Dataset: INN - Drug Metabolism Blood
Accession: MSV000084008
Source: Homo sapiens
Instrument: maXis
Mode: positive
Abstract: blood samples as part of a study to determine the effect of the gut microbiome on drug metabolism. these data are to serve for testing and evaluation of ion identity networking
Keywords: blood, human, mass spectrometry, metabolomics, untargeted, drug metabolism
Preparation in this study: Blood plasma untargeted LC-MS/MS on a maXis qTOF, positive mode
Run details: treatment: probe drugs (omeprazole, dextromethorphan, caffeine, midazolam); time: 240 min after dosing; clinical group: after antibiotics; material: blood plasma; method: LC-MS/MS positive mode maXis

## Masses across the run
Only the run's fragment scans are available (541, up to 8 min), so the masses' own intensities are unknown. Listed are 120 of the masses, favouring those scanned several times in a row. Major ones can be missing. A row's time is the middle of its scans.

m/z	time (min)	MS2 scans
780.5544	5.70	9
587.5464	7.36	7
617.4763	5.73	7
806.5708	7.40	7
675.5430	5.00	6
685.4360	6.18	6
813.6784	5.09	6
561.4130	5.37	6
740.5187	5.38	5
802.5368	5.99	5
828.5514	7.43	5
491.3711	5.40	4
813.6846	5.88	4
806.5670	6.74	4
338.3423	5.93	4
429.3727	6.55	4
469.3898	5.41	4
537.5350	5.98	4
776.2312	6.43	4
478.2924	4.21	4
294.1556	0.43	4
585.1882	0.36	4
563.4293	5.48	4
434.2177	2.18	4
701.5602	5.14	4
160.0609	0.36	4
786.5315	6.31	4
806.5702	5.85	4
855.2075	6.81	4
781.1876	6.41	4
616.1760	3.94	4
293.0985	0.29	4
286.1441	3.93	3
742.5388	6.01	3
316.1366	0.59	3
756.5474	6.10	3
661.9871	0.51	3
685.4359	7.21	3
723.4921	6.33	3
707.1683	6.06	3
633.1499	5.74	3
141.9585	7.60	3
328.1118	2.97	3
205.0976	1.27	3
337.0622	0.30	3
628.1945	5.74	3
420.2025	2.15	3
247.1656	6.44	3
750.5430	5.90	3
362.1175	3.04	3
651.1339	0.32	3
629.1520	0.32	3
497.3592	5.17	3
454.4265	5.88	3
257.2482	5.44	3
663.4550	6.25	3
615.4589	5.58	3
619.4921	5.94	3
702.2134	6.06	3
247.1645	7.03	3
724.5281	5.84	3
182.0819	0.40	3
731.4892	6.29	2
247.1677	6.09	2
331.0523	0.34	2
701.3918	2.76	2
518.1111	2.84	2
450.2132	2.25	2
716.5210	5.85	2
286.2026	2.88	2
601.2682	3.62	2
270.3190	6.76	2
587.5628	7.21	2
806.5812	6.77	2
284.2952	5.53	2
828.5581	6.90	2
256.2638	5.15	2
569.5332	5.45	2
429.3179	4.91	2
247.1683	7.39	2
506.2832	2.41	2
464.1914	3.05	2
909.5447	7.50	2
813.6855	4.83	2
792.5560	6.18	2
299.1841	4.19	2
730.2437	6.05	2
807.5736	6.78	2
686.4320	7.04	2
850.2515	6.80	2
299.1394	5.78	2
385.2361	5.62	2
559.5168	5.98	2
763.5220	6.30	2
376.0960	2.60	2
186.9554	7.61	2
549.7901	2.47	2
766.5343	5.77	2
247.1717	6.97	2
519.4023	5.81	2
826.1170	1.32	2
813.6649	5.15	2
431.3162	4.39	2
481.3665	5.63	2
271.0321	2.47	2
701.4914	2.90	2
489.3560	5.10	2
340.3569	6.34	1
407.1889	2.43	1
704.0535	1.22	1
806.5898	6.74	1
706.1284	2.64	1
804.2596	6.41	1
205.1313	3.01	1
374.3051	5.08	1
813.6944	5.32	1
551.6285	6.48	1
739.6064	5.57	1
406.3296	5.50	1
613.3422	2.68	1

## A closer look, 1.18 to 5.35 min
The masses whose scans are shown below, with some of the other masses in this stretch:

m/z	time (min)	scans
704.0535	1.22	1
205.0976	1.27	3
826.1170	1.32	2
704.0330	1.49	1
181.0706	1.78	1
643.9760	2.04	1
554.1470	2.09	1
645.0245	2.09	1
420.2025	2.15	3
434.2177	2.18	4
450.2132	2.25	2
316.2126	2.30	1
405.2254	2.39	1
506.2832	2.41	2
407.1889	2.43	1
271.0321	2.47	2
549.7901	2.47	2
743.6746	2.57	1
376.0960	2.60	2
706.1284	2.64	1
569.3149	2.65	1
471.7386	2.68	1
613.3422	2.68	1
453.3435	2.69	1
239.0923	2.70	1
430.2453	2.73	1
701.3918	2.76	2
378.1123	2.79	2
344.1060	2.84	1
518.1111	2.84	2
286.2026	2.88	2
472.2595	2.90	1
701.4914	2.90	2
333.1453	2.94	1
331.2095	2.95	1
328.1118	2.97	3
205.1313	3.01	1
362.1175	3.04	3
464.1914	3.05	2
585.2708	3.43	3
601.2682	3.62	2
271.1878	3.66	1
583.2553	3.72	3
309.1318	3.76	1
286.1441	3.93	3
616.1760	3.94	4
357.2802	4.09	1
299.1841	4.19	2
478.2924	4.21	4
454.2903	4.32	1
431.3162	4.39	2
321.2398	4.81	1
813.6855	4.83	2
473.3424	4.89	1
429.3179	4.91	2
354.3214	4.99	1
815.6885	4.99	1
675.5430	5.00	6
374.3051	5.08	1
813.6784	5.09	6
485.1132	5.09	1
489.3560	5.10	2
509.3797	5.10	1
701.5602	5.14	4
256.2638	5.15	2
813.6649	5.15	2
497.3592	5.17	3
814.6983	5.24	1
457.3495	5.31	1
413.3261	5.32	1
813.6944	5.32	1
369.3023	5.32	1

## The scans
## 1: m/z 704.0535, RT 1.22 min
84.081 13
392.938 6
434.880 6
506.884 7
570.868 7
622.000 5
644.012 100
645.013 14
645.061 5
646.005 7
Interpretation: Level 4: C18H20F3N3O23 | [M+H]+.
Peak assignments: 84.081: C5H10N+

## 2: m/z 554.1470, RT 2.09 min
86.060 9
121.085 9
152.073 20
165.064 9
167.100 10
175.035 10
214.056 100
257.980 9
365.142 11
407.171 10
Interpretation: Small ions: 121.085 C5H13O3+, 86.060 C4H8NO+.

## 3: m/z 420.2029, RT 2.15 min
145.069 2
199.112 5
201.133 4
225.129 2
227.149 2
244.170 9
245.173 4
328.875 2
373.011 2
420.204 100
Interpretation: Likely formula C22H29NO7 ([M+H]+, ion C22H30NO7+). Estimated probability 0.74.
Ranked candidates for C22H29NO7 [M+H]+: 0.44 O=C(O)C1OC(Oc2ccc3c(c2)C24CCCCC2C(C3)NCC4)C(O)C(O)C1O | 0.22 O=C(O)C1OC(Oc2ccc3c(c2)C24CCNC(CC2)CC4CC3)C(O)C(O)C1O | 0.34 something else
Peak assignments: 420.204: C22H30NO7+ precursor | 244.170: C16H22NO+ | 225.129: C16H17O+ | 199.112: C14H15O+

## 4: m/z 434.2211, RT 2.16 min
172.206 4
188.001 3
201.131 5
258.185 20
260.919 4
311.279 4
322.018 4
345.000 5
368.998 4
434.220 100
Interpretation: Tentatively dextrorphan O-glucuronide, CN1CCC23CCCCC2C1Cc1ccc(OC2OC(C(=O)O)C(O)C(O)C2O)cc13 or a related isomer (C23H31NO7, [M+H]+).

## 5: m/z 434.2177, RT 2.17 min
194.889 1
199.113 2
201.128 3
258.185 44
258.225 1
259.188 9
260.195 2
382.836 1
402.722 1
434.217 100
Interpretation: Tentatively dextrorphan O-glucuronide, CN1CCC23CCCCC2C1Cc1ccc(OC2OC(C(=O)O)C(O)C(O)C2O)cc13 or a related isomer (C23H31NO7, [M+H]+). Estimated probability 0.66. Likely class: Morphinans.
Peak assignments: 434.217: C23H32NO7+ precursor | 258.185: C17H24NO+ | 201.128: C14H17O+

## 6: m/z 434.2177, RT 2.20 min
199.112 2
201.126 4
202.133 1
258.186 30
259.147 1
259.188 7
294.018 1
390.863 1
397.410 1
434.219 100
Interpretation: Tentatively dextrorphan O-glucuronide, CN1CCC23CCCCC2C1Cc1ccc(OC2OC(C(=O)O)C(O)C(O)C2O)cc13 or a related isomer (C23H31NO7, [M+H]+). Estimated probability 0.67.
Peak assignments: 434.219: C23H32NO7+ precursor | 258.186: C17H24NO+ | 201.126: C14H17O+ | 199.112: C14H15O+

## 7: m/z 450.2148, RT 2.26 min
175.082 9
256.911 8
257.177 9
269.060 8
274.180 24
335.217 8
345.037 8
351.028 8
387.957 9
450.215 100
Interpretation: Ion formula probably C23H32NO8+. A better scan would help confirm this.

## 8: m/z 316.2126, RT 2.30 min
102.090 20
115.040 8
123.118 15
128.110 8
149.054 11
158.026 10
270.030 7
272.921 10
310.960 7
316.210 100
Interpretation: Small ions: 123.118 C9H15+.

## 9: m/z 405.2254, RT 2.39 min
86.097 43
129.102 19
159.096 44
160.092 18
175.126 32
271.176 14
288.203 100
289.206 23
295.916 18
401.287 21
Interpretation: Small ions: 86.097 C5H12N+. Often a marker: 86.097 (leucine or isoleucine immonium); isomers are possible.

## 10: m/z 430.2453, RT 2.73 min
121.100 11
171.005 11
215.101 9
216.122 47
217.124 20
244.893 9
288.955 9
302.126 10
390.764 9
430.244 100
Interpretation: [M+H]+ of C21H35NO8; best candidate, uncertain: COC(=O)CCC(=O)OCCN1C(C)(C)CC(OC(=O)CCC(=O)OC)CC1(C)C. A better scan would help confirm this. Estimated probability 0.62.
Ranked candidates for C21H35NO8 [M+H]+: 0.62 COC(=O)CCC(=O)OCCN1C(C)(C)CC(OC(=O)CCC(=O)OC)CC1(C)C | 0.38 something else
Peak assignments: 430.244: C21H36NO8+ precursor | 302.126: C13H20NO7+ | 216.122: C10H18NO4+ | 121.100: C9H13+

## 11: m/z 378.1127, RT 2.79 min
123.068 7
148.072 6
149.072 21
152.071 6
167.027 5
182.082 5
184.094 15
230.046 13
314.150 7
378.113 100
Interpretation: Likely formula C17H19N3O5S ([M+H]+, ion C17H20N3O5S+). Estimated probability 0.83.
Ranked candidates for C17H19N3O5S [M+H]+: 0.10 COc1ccc2nc(S(=O)(=O)Cc3ncc(CO)c(OC)c3C)[nH]c2c1 | 0.06 COc1ccc2nc(S(=O)Cc3ncc(CO)c(OC)c3CO)[nH]c2c1 (in silico) | 0.06 COc1ccc2nc(S(=O)Cc3c(CO)c(OC)c(C)c[n+]3[O-])[nH]c2c1 (in silico) | 0.04 COc1ccc2nc(S(=O)Cc3c(C)c(OC)c(CO)c[n+]3[O-])[nH]c2c1 (in silico) | 0.74 something else
Peak assignments: 378.113: C17H20N3O5S+ precursor | 314.150: C17H20N3O3+ | 182.082: C9H12NO3+ | 167.027: C7H7N2OS+ | 152.071: C8H10NO2+ | 149.072: C8H9N2O+ | 148.072: C4H10N3O3+

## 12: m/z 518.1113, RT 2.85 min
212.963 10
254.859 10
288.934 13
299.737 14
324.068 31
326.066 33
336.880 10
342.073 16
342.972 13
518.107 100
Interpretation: Likely formula C24H21ClFN3O7 ([M+H]+, ion C24H22ClFN3O7+). A better scan would help confirm this. Estimated probability 0.82.
Ranked candidates for C24H21ClFN3O7 [M+H]+: 0.32 1-hydroxymidazolam beta-glucuronide, O=C(O)C1OC(OCc2ncc3n2-c2ccc(Cl)cc2C(c2ccccc2F)=NC3)C(O)C(O)C1O | 0.10 4-hydroxymidazolam beta-glucuronide, Cc1ncc2n1-c1ccc(Cl)cc1C(c1ccccc1F)=NC2OC1OC(C(=O)O)C(O)C(O)C1O | 0.06 O=C(O)C1OC(OCc2cnc3n2-c2ccc(Cl)cc2C(c2ccccc2F)=NC3)C(O)C(O)C1O | 0.52 something else

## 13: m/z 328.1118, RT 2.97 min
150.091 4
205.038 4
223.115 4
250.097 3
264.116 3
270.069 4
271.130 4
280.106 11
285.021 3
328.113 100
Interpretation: Precursor loses CH4S to 280.106. Ranked ion formulas (unconfirmed): C17H18N3O2S+ 0.65. The first would be C17H17N3O2S as [M+H]+. Under C17H18N3O2S+: assigned product ions: 280.106 C16H14N3O2+, 270.069 C14H12N3OS+, 250.097 C15H12N3O+, 150.091 C9H12NO+.

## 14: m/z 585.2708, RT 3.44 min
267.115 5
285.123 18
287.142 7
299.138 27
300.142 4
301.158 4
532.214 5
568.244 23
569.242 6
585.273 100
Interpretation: Ion formula probably C33H37N4O6+. Estimated probability 0.68. Likely class: Tetrapyrroles and derivatives.
Ranked candidates for C33H36N4O6 [M+H]+: 0.11 C=CC1=C(C)C(=O)NC1=Cc1[nH]c(Cc2[nH]c(C=C3NC(=O)C(C)=C3C=C)c(C)c2CCC(=O)O)c(CCC(=O)O)c1C | 0.89 something else
Peak assignments: 585.273: C33H37N4O6+ precursor | 569.242: C32H33N4O6+ | 568.244: C33H34N3O6+ | 285.123: C16H17N2O3+

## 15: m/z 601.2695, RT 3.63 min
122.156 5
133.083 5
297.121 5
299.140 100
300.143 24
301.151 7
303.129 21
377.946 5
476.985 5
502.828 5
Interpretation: Ion formula probably C33H37N4O7+. A better scan would help confirm this. Estimated probability 0.69.
Peak assignments: 303.129: C11H19N4O6+

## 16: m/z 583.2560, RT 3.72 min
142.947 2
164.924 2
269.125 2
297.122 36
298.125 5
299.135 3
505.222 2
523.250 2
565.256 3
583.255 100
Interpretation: Ion formula probably C33H35N4O6+. Estimated probability 0.60.
Ranked candidates for C33H34N4O6 [M+H]+: 0.10 C=CC1=C(C)C(=O)NC1=Cc1[nH]c(Cc2[nH]c3c(c2CCC(=O)O)C(C)C2=C(C=C)C(=O)NC2=C3)c(CCC(=O)O)c1C | 0.04 COc1cn2c(c(Cc3c4n(cc(OC)c3=O)-c3c(ccnc3CC(C)C)C4O)c1=O)C(=O)c1ccnc(CC(C)C)c1-2 (in silico) | 0.86 something else
Peak assignments: 583.255: C33H35N4O6+ precursor | 505.222: C31H29N4O3+ | 299.135: C12H19N4O5+ | 269.125: C11H17N4O4+

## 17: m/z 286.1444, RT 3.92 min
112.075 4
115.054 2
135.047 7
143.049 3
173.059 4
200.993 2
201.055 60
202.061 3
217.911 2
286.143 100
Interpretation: Composition C17H20NO3+; not identified further. A better scan would help confirm this. Estimated probability 0.92.
Peak assignments: 286.143: C17H20NO3+ precursor | 201.055: C12H9O3+ | 173.059: C11H9O2+ | 143.049: C10H7O+ | 115.054: C9H7+ | 112.075: C6H10NO+

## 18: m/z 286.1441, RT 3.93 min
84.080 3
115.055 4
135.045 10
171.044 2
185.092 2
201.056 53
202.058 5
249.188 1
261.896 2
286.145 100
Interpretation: Composition C17H20NO3+; not identified further. Estimated probability 1.00.
Peak assignments: 286.145: C17H20NO3+ precursor | 201.056: C12H9O3+ | 135.045: C8H7O2+ | 115.055: C9H7+ | 84.080: C5H10N+

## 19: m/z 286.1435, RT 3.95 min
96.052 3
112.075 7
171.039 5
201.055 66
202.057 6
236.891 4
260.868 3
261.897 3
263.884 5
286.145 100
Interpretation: [M+H]+ of C17H19NO3; best candidate, uncertain: Piperine, O=C(C=CC=Cc1ccc2c(c1)OCO2)N1CCCCC1. Estimated probability 0.51. Likely class: Benzodioxoles.
Ranked candidates for C17H19NO3 [M+H]+: 0.51 Piperine, O=C(C=CC=Cc1ccc2c(c1)OCO2)N1CCCCC1 | 0.05 O=C(C=CC=CC1=CC2=CCOC2=CO1)N1CCCCC1 | 0.03 CCC(CC)=NC(=O)C=CC=Cc1ccc2c(c1)OCO2 | 0.41 something else
Peak assignments: 286.145: C17H20NO3+ precursor | 201.055: C12H9O3+ | 112.075: C6H10NO+

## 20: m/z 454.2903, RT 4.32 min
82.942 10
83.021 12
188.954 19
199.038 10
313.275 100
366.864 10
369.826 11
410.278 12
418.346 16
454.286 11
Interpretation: Ion formula probably C21H45NO7P+. Estimated probability 0.51.
Peak assignments: 313.275: C19H37O3+

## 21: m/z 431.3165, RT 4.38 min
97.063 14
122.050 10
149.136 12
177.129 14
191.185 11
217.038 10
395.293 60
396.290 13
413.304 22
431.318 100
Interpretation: Ion formula probably C27H43O4+.

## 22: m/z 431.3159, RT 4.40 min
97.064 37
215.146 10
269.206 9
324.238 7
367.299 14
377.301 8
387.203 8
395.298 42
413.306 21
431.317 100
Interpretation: Composition C27H43O4+; not identified further. Estimated probability 0.90.
Peak assignments: 431.317: C27H43O4+ precursor | 413.306: C27H41O3+ | 395.298: C27H39O2+ | 377.301: C24H41O3+ | 367.299: C26H39O+ | 97.064: C6H9O+

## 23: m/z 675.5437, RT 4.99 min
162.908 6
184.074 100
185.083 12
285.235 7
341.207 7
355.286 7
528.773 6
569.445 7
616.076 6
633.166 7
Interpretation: Likely formula C37H75N2O6P ([M+H]+, ion C37H76N2O6P+). Estimated probability 0.83.

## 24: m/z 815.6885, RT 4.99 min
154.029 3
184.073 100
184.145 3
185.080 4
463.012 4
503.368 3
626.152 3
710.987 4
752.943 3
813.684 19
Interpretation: Probably SM 42:2;O2, C47H93N2O6P, as [M+H]+. The selected precursor is its M+2 isotope peak. Estimated probability 0.71.

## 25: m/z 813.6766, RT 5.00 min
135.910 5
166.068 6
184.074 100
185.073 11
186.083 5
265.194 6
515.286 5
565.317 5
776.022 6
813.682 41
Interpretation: Probably SM 42:2;O2, C47H93N2O6P, as [M+H]+. A better scan would help confirm this. Estimated probability 0.84.

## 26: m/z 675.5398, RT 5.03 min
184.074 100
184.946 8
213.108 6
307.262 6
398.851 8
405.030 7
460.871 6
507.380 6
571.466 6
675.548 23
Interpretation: Likely formula C37H75N2O6P ([M+H]+, ion C37H76N2O6P+). Estimated probability 0.75. Likely class: Sphingolipids.
Peak assignments: 675.548: C37H76N2O6P+ precursor | 507.380: C27H56O6P+

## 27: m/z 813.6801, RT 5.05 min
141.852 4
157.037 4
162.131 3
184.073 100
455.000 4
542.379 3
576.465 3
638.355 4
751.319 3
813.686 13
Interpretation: Probably SM 42:2;O2, C47H93N2O6P, as [M+H]+. Estimated probability 0.75.
Peak assignments: 813.686: C47H94N2O6P+ precursor | 184.073: C5H15NO4P+

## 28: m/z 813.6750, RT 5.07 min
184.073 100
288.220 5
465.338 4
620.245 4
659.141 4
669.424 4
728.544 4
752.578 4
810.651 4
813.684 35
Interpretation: Probably SM 42:2;O2, C47H93N2O6P, as [M+H]+. A better scan would help confirm this. Estimated probability 0.80.
Peak assignments: 813.684: C47H94N2O6P+ precursor | 465.338: C24H50O6P+ | 184.073: C5H15NO4P+

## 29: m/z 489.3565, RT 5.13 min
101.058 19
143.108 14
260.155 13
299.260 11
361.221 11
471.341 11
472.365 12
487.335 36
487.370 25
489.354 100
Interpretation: Composition C30H49O5+; not identified further. A better scan would help confirm this.

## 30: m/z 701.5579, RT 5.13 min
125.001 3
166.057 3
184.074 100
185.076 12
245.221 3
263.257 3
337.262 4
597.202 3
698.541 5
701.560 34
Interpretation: SM 34:2;O2, C39H77N2O6P, [M+H]+; sphingomyelin by its class-specific fragments. Only the total of carbons and double bonds is known.

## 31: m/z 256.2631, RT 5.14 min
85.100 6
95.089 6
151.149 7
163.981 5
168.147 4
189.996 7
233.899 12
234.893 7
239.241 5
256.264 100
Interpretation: Ion formula probably C16H34NO+.

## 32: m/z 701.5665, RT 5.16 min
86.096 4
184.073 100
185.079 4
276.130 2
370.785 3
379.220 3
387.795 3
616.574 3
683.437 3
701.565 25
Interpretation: A weak lead: SM 34:2;O2, C39H77N2O6P, [M+H]+. A better scan would help confirm this. Estimated probability 0.70.
Peak assignments: 701.565: C39H78N2O6P+ precursor | 184.073: C5H15NO4P+

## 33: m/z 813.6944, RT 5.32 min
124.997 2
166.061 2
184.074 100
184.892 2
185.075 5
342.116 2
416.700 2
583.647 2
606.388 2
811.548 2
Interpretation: Probably SM 42:2;O2, C47H93N2O6P, as [M+H]+. A better scan would help confirm this. Estimated probability 0.79.

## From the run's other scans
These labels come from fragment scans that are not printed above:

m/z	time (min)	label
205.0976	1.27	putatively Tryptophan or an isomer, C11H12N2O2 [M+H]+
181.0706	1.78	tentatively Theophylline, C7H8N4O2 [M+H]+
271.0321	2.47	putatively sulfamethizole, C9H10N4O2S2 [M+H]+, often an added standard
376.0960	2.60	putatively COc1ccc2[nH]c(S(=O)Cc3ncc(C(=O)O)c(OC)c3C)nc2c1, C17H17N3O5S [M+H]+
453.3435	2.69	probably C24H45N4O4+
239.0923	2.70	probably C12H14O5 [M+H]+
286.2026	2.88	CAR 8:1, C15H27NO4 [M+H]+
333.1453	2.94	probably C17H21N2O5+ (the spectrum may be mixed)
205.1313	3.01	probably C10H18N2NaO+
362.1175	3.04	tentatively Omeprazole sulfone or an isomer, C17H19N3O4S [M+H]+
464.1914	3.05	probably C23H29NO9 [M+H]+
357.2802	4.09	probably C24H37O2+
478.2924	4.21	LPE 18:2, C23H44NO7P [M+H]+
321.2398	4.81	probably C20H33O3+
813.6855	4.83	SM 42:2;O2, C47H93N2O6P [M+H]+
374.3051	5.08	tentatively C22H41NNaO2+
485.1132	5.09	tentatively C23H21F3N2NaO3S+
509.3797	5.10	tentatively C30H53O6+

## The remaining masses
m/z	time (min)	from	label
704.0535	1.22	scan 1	probably C18H20F3N3O23 [M+H]+
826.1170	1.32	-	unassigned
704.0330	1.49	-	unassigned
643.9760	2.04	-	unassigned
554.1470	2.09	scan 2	unassigned
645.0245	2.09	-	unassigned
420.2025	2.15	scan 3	probably C22H29NO7 [M+H]+
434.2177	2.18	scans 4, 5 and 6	tentatively dextrorphan O-glucuronide or an isomer, C23H31NO7 [M+H]+
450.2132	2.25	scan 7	tentatively C23H32NO8+
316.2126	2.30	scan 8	unassigned
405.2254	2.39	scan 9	unassigned
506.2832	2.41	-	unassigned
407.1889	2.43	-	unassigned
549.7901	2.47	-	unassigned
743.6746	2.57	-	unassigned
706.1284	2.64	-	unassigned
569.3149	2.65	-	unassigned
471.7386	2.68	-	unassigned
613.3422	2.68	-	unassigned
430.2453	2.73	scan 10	tentatively COC(=O)CCC(=O)OCCN1C(C)(C)CC(OC(=O)CCC(=O)OC)CC1(C)C, C21H35NO8 [M+H]+, usually a lab contaminant
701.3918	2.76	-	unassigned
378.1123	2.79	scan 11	probably C17H19N3O5S [M+H]+
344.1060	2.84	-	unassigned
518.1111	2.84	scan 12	probably C24H21ClFN3O7 [M+H]+
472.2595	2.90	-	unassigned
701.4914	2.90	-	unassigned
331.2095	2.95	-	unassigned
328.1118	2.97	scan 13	unassigned
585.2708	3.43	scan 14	tentatively C33H37N4O6+
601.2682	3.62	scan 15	tentatively C33H37N4O7+
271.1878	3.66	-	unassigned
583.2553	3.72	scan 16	tentatively C33H35N4O6+
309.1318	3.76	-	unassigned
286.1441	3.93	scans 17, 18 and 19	tentatively Piperine, C17H19NO3 [M+H]+
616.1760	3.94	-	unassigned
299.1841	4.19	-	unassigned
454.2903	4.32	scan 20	tentatively C21H45NO7P+
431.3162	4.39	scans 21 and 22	tentatively C27H43O4+
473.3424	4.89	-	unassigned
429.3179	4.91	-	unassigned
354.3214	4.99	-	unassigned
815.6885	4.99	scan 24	perhaps an isotope peak of C47H94N2O6P+
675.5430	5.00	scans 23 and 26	probably C37H75N2O6P [M+H]+
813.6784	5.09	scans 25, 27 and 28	likely SM 42:2;O2, C47H93N2O6P [M+H]+
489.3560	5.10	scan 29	probably C30H49O5+
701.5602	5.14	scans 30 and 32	SM 34:2;O2, C39H77N2O6P [M+H]+
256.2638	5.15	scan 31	tentatively C16H34NO+
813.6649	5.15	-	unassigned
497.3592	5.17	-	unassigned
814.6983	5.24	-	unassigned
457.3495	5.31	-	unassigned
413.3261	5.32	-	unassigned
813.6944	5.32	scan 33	likely SM 42:2;O2, C47H93N2O6P [M+H]+
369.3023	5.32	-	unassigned